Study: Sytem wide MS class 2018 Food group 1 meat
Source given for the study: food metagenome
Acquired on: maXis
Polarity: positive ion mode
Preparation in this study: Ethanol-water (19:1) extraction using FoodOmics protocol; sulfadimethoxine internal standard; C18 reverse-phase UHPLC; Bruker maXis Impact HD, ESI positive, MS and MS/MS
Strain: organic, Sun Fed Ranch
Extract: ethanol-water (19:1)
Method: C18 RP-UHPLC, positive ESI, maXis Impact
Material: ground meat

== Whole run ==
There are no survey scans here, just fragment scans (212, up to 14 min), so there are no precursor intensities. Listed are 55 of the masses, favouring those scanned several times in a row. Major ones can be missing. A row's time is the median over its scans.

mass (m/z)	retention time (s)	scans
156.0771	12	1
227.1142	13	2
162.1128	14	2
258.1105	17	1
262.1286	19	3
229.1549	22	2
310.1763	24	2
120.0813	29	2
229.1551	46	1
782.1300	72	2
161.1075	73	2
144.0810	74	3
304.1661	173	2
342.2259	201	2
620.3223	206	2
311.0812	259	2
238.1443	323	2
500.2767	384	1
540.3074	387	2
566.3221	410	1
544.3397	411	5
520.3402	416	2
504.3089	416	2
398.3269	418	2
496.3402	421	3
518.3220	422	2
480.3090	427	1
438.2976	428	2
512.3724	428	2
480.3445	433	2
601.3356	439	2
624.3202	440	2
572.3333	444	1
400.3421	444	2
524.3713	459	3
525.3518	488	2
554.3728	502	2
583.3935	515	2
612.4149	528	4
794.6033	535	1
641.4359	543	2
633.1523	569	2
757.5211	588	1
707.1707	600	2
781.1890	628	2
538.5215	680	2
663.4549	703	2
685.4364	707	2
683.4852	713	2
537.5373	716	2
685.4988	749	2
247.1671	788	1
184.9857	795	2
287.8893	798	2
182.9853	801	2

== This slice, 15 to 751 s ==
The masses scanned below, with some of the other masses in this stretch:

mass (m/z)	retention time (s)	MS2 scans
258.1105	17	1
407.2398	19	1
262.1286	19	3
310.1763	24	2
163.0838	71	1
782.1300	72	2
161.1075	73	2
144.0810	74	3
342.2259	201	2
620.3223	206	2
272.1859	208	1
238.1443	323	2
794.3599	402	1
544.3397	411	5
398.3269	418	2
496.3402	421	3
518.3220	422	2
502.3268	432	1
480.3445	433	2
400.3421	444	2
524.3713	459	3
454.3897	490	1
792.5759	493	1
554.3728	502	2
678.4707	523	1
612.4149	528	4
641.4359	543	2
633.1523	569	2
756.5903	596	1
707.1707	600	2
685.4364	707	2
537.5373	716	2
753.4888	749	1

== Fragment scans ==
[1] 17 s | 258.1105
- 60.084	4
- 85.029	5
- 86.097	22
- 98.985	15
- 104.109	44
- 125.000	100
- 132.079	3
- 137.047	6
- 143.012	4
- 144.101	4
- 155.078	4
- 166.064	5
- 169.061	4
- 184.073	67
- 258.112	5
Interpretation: Ion formula probably C8H21NO6P+. This spectrum alone may not be enough to confirm it. (p = 0.70).
Fragment ions:
- 85.029 C4H5O2+
- 86.097 C5H12N+
- 98.985 H4O4P+
- 125.000 C2H6O4P+
- 166.064 C5H13NO3P+ (loss of C3H8O3)
- 184.073 C5H15NO4P+ (loss of C3H6O2)
- 258.112 C8H21NO6P+ precursor

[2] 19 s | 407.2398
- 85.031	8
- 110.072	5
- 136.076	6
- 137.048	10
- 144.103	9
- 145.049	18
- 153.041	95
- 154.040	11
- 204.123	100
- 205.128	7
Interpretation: The ion at 204.123 would be the monomer if this is a proton-bound dimer. Small ions: 144.103 C7H14NO2+, 110.072 C5H8N3+. No formula scored well. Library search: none.

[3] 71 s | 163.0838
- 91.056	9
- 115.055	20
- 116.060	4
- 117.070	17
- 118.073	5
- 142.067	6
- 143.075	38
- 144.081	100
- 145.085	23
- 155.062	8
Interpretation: No formula scored well. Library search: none.

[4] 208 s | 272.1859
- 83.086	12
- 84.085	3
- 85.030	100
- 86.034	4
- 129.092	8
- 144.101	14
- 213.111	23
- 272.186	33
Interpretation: Ion formula probably C14H26NO4+. This spectrum alone may not be enough to confirm it. (p = 0.63).
Fragment ions:
- 83.086 C6H11+
- 85.030 C4H5O2+
- 129.092 C7H13O2+
- 272.186 C14H26NO4+ precursor

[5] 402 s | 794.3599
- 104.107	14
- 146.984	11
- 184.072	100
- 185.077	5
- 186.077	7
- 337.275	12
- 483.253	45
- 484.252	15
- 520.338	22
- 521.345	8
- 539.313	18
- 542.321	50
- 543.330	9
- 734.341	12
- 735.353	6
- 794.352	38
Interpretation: Neutral losses: C2H4O2 to 734.341. Small ions: 104.107 C5H14NO+. No formula scored well. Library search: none.

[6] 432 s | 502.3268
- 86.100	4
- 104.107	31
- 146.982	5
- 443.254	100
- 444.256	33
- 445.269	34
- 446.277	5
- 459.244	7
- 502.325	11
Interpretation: C24H50NNaO6P+; most likely C24H50NO6P as [M+Na]+. No structure assigned. (p = 0.99).
Fragment ions:
- 104.107 C5H14NO+
- 146.982 C2H5NaO4P+
- 443.254 C21H41NaO6P+ (loss of C3H9N)
- 502.325 C24H50NNaO6P+ precursor

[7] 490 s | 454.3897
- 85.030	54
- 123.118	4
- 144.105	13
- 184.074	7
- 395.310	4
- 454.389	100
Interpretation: The ion is C27H52NO4+. This scan alone may not settle the call.

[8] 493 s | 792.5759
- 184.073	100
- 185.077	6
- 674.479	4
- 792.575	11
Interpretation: Probably PC 34:1;O2, C42H82NO10P, as [M+H]+. (p = 0.81).
Fragment ions:
- 184.073 C5H15NO4P+
- 674.479 C36H69NO8P+
- 792.575 C42H83NO10P+ precursor

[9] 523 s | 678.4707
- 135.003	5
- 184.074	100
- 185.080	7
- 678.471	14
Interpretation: Ion formula probably C35H69NO9P+. (p = 0.72). Likely class: Glycerophospholipids.
Fragment ions:
- 184.074 C5H15NO4P+
- 678.471 C35H69NO9P+ precursor

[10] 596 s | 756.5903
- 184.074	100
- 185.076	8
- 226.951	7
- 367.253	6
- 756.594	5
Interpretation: C43H83NO7P+; most likely C43H82NO7P as [M+H]+. No structure assigned. (p = 0.82). Likely class: Glycerophospholipids.
Fragment ions:
- 184.074 C5H15NO4P+
- 756.594 C43H83NO7P+ precursor

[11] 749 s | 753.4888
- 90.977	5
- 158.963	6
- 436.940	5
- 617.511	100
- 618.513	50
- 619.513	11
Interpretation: Candidate ion formulas, none certain: C44H69N2O6S+ 0.10. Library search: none.

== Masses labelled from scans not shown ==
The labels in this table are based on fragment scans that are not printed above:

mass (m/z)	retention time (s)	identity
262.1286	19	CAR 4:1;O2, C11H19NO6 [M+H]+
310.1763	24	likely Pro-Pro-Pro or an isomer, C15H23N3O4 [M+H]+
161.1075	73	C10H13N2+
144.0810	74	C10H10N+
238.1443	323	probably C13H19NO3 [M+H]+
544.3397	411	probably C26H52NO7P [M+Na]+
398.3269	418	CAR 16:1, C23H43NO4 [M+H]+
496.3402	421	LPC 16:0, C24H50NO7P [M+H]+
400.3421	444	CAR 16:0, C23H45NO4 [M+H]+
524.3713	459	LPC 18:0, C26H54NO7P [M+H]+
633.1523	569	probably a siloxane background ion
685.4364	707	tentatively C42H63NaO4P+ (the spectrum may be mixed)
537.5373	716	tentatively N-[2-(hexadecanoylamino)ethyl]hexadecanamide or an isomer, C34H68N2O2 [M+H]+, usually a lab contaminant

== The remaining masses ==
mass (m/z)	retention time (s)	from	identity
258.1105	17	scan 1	tentatively C8H21NO6P+
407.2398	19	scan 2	unlabelled
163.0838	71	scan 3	unlabelled
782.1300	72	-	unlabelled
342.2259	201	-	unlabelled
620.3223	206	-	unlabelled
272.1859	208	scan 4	tentatively C14H26NO4+
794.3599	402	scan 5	unlabelled
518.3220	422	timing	probably [M+Na]+ of the molecule that gives 496.3402 (LPC 16:0)
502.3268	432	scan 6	probably C24H50NO6P [M+Na]+
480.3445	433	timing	probably [M+H]+ of the molecule that gives 502.3268 (C24H50NO6P)
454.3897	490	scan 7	probably C27H52NO4+
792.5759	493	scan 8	likely PC 34:1;O2, C42H82NO10P [M+H]+
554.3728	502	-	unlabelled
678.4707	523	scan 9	tentatively C35H69NO9P+
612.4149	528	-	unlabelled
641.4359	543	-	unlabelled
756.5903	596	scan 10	probably C43H82NO7P [M+H]+
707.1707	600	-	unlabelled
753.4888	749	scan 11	unlabelled

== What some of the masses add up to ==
- At 421 s, 2 masses probably come from one molecule, LPC 16:0 (C24H50NO7P): 496.3402 [M+H]+ and 518.3220 [M+Na]+.
- At 432 s, 2 masses probably come from one molecule, C24H50NO6P: 502.3268 [M+Na]+ and 480.3445 [M+H]+.